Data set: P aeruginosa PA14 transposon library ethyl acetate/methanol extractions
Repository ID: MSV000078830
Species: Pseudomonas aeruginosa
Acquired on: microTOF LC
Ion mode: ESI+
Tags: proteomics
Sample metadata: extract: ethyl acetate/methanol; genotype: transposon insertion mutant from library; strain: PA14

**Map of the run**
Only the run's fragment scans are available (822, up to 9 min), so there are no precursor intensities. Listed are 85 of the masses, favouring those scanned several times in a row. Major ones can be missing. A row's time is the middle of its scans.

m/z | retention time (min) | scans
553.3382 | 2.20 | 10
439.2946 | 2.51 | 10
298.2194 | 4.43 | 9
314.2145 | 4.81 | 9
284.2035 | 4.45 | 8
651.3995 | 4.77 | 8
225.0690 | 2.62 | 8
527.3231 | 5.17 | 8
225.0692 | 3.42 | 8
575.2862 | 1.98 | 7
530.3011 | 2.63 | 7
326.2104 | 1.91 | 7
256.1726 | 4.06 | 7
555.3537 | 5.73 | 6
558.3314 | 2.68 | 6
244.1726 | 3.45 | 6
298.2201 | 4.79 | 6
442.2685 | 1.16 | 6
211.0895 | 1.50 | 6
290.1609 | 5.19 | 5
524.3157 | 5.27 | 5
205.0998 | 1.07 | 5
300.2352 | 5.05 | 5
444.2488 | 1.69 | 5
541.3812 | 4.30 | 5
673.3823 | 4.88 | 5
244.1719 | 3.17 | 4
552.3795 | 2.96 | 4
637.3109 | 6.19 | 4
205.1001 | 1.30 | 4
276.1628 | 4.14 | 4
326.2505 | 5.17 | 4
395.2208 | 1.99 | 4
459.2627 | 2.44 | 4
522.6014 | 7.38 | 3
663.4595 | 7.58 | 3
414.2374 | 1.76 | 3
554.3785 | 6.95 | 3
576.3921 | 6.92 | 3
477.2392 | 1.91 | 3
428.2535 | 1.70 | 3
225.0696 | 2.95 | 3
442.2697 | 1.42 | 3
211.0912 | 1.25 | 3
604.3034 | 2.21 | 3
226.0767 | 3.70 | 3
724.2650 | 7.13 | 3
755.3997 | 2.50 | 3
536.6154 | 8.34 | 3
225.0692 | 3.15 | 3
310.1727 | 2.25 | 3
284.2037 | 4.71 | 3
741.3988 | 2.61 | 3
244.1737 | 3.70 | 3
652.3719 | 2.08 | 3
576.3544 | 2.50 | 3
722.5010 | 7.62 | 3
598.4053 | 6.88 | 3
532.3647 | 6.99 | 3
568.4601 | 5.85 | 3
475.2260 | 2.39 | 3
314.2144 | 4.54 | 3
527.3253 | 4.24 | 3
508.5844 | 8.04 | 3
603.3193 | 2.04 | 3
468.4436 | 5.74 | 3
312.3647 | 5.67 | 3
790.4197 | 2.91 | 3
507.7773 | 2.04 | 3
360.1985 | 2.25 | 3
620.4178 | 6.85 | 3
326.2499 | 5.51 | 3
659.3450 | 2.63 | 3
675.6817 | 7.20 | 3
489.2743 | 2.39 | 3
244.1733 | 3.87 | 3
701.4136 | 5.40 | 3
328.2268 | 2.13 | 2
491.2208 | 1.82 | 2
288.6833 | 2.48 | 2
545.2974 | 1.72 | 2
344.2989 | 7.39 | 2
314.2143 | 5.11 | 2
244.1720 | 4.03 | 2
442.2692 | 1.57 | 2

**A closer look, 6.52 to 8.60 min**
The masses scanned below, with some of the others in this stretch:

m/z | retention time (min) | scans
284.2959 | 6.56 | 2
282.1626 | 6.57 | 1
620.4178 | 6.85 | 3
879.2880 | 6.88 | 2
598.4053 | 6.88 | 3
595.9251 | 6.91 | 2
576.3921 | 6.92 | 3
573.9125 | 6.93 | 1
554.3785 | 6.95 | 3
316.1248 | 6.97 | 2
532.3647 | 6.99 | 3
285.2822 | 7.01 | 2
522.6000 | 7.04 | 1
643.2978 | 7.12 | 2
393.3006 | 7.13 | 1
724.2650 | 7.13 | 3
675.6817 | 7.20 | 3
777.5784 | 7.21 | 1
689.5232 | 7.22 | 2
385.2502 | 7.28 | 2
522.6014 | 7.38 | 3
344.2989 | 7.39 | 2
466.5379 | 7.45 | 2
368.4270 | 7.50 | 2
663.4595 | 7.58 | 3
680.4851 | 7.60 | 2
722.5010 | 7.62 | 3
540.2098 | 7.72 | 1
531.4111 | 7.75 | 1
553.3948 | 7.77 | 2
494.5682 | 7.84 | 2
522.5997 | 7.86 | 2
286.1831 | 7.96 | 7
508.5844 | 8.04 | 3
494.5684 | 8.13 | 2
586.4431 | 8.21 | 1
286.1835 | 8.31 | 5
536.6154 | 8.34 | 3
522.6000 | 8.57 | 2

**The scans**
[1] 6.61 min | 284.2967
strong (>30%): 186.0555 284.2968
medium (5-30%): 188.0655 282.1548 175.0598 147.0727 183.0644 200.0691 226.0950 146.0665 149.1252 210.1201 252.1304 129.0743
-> Best ion formula, uncertain: C18H38NO+. A better scan would help confirm this. Much of the strong signal is not assigned to this ion.

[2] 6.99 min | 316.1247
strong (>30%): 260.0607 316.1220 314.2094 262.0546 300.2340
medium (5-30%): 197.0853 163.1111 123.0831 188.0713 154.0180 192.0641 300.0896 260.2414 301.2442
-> Composition C17H19ClN3O+; not identified further. A better scan would help confirm this.

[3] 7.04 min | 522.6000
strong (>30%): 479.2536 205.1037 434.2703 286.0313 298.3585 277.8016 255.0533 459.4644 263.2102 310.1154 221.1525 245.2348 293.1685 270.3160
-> Composition C36H76N+; not identified further. A better scan would help confirm this.

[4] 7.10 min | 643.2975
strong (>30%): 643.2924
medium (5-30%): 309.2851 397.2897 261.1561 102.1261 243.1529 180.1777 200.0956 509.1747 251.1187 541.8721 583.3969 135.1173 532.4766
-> Likely formula C33H50O7P2 ([M+Na]+, ion C33H50NaO7P2+). Another ion of the same compound would help confirm this. Estimated probability 0.85.

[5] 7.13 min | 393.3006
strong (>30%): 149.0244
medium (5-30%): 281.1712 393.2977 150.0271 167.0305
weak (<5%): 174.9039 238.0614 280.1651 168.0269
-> Likely formula C22H42O4 ([M+Na]+, ion C22H42NaO4+).

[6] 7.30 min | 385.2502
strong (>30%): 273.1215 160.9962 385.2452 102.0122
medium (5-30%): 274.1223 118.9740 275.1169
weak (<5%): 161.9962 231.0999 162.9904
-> Likely formula C19H36N4S2 ([M+H]+, ion C19H37N4S2+). Estimated probability 0.71.
Structure candidates for C19H36N4S2 [M+H]+, most likely first:
  10% 6-(dioctylamino)-1H-1,3,5-triazine-2,4-dithione, CCCCCCCCN(CCCCCCCC)c1nc(=S)[nH]c(=S)[nH]1
  6% 6-[bis(2-ethylhexyl)amino]-1H-1,3,5-triazine-2,4-dithione, CCCCC(CC)CN(CC(CC)CCCC)c1nc(=S)[nH]c(=S)[nH]1
  84% something else

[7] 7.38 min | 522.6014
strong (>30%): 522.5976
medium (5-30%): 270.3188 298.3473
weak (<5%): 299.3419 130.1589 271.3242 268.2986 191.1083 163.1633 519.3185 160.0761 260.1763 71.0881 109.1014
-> Composition C36H76N+; not identified further. A better scan would help confirm this.

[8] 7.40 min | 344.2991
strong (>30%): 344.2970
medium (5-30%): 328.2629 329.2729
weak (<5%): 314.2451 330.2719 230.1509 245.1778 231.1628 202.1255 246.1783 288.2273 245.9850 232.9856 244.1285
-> Best ion formula, uncertain: C23H38NO+. Estimated probability 0.78.

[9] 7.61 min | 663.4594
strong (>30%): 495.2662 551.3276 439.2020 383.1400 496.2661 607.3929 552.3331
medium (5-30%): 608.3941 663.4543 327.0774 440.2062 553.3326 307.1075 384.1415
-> Likely Tris(2,4-di-tert-butylphenyl)phosphate, CC(C)(C)c1ccc(OP(=O)(Oc2ccc(C(C)(C)C)cc2C(C)(C)C)Oc2ccc(C(C)(C)C)cc2C(C)(C)C)c(C(C)(C)C)c1 (C42H63O4P, [M+H]+). Estimated probability 0.83. Class: Organic phosphoric acids and derivatives.
Structure candidates for C42H63O4P [M+H]+, most likely first:
  83% Tris(2,4-di-tert-butylphenyl)phosphate, CC(C)(C)c1ccc(OP(=O)(Oc2ccc(C(C)(C)C)cc2C(C)(C)C)Oc2ccc(C(C)(C)C)cc2C(C)(C)C)c(C(C)(C)C)c1
  17% something else

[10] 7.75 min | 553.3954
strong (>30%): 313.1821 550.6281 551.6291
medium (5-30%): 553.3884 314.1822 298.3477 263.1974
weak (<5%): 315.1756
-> Best ion formula, uncertain: C30H58NaO5S+. A better scan would help confirm this.

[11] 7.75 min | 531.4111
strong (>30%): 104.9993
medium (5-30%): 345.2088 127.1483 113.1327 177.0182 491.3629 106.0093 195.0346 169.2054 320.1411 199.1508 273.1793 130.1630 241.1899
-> Best ion formula, uncertain: C30H59O5S+. Estimated probability 0.79.

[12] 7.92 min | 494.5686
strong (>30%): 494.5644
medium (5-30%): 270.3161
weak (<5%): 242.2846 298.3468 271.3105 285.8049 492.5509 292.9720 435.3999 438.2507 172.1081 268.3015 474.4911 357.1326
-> Assigned product ions: 298.3468 C20H44N+, 270.3161 C18H40N+, 268.3015 C18H38N+, 242.2846 C16H36N+. Tentatively Dihexadecyldimethylammonium, CCCCCCCCCCCCCCCC[N+](C)(C)CCCCCCCCCCCCCCCC or a related isomer (C34H72N, [M]+). Estimated probability 0.51.
Structure candidates for C34H72N [M]+, most likely first:
  25% Dihexadecyldimethylammonium, CCCCCCCCCCCCCCCC[N+](C)(C)CCCCCCCCCCCCCCCC
  75% something else

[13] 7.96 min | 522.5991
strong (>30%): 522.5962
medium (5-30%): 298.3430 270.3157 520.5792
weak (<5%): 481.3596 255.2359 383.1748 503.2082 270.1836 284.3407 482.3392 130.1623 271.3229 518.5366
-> Best ion formula, uncertain: C36H76N+.

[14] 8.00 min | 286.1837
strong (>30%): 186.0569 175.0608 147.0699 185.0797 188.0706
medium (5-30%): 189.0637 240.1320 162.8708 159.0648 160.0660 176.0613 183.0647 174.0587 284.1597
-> Best ion formula, uncertain: C18H24NO2+. A better scan would help confirm this.

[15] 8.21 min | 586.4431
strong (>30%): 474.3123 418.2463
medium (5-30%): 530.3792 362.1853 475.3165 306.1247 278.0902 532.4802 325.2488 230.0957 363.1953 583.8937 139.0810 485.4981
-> Assigned ions: 474.3123 C28H45NO3P+, 418.2463 C24H37NO3P+. Likely formula C36H60NO3P ([M+H]+, ion C36H61NO3P+). Estimated probability 0.79. Class: Benzene and substituted derivatives.
Structure candidates for C36H60NO3P [M+H]+, most likely first:
  11% CCCCN(CCCC)P(=O)(Oc1ccc(C(C)(C)C)cc1C(C)(C)C)Oc1ccc(C(C)(C)C)cc1C(C)(C)C (in silico)
  3% CC(C)(C)c1cc(C(C)(C)C)c(OP(N)(=O)Oc2c(C(C)(C)C)cc(C(C)(C)C)cc2C(C)(C)C)c(C(C)(C)C)c1 (in silico)
  86% something else

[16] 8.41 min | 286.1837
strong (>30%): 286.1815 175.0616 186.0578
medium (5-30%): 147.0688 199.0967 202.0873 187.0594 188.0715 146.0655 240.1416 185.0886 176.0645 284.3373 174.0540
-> Best ion formula, uncertain: C18H24NO2+. A better scan would help confirm this.

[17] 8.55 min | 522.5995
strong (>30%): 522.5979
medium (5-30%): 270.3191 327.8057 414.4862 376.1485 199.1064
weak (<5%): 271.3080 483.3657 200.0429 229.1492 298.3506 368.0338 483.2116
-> Composition C36H76N+; not identified further. A better scan would help confirm this.

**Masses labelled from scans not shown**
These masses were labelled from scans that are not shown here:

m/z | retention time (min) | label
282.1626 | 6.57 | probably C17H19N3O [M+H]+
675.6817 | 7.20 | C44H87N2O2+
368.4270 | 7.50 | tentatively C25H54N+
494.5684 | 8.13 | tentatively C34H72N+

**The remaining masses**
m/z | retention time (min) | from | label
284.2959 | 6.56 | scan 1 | tentatively C18H38NO+ (the spectrum may be mixed)
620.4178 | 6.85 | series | likely a PEG-type polymer or detergent, one of a series 44.026 Da apart in neutral mass
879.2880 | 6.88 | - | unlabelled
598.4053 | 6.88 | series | likely a PEG-type polymer or detergent, one of a series 44.026 Da apart in neutral mass
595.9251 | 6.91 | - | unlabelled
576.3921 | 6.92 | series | likely a PEG-type polymer or detergent, one of a series 44.026 Da apart in neutral mass
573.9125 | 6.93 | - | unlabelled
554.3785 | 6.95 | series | likely a PEG-type polymer or detergent, one of a series 44.026 Da apart in neutral mass
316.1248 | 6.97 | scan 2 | probably C17H19ClN3O+
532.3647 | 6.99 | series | likely a PEG-type polymer or detergent, one of a series 44.026 Da apart in neutral mass
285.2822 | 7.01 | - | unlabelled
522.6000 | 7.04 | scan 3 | probably C36H76N+
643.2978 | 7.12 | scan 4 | probably C33H50O7P2 [M+Na]+
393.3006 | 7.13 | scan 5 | probably C22H42O4 [M+Na]+
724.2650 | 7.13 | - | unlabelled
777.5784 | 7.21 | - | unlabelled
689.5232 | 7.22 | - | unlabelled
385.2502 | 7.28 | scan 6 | probably C19H36N4S2 [M+H]+
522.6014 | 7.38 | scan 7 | probably C36H76N+
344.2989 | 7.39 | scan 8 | tentatively C23H38NO+
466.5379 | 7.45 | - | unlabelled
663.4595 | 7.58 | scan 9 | likely Tris(2,4-di-tert-butylphenyl)phosphate, C42H63O4P [M+H]+, usually a lab contaminant
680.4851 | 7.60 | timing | probably [M+NH4]+ of the molecule that gives 663.4595 (likely Tris(2,4-di-tert-butylphenyl)phosphate), usually a lab contaminant
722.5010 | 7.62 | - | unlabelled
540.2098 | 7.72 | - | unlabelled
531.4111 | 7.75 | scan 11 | tentatively C30H59O5S+
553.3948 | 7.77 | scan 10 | tentatively C30H58NaO5S+
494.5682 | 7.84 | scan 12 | tentatively Dihexadecyldimethylammonium or an isomer, C34H72N [M]+, usually a lab contaminant
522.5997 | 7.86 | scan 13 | tentatively C36H76N+
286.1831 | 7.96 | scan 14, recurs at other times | tentatively C18H24NO2+ (perhaps background, or a peak's tail)
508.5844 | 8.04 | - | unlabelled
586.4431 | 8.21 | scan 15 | probably C36H60NO3P [M+H]+
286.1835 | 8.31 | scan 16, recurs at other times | tentatively C18H24NO2+ (perhaps background, or a peak's tail)
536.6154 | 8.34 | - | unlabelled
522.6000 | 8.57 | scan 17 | probably C36H76N+

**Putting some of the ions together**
- At 7.58 min, 2 masses probably come from one molecule, likely Tris(2,4-di-tert-butylphenyl)phosphate (C42H63O4P), usually a lab contaminant: 663.4595 [M+H]+ and 680.4851 [M+NH4]+.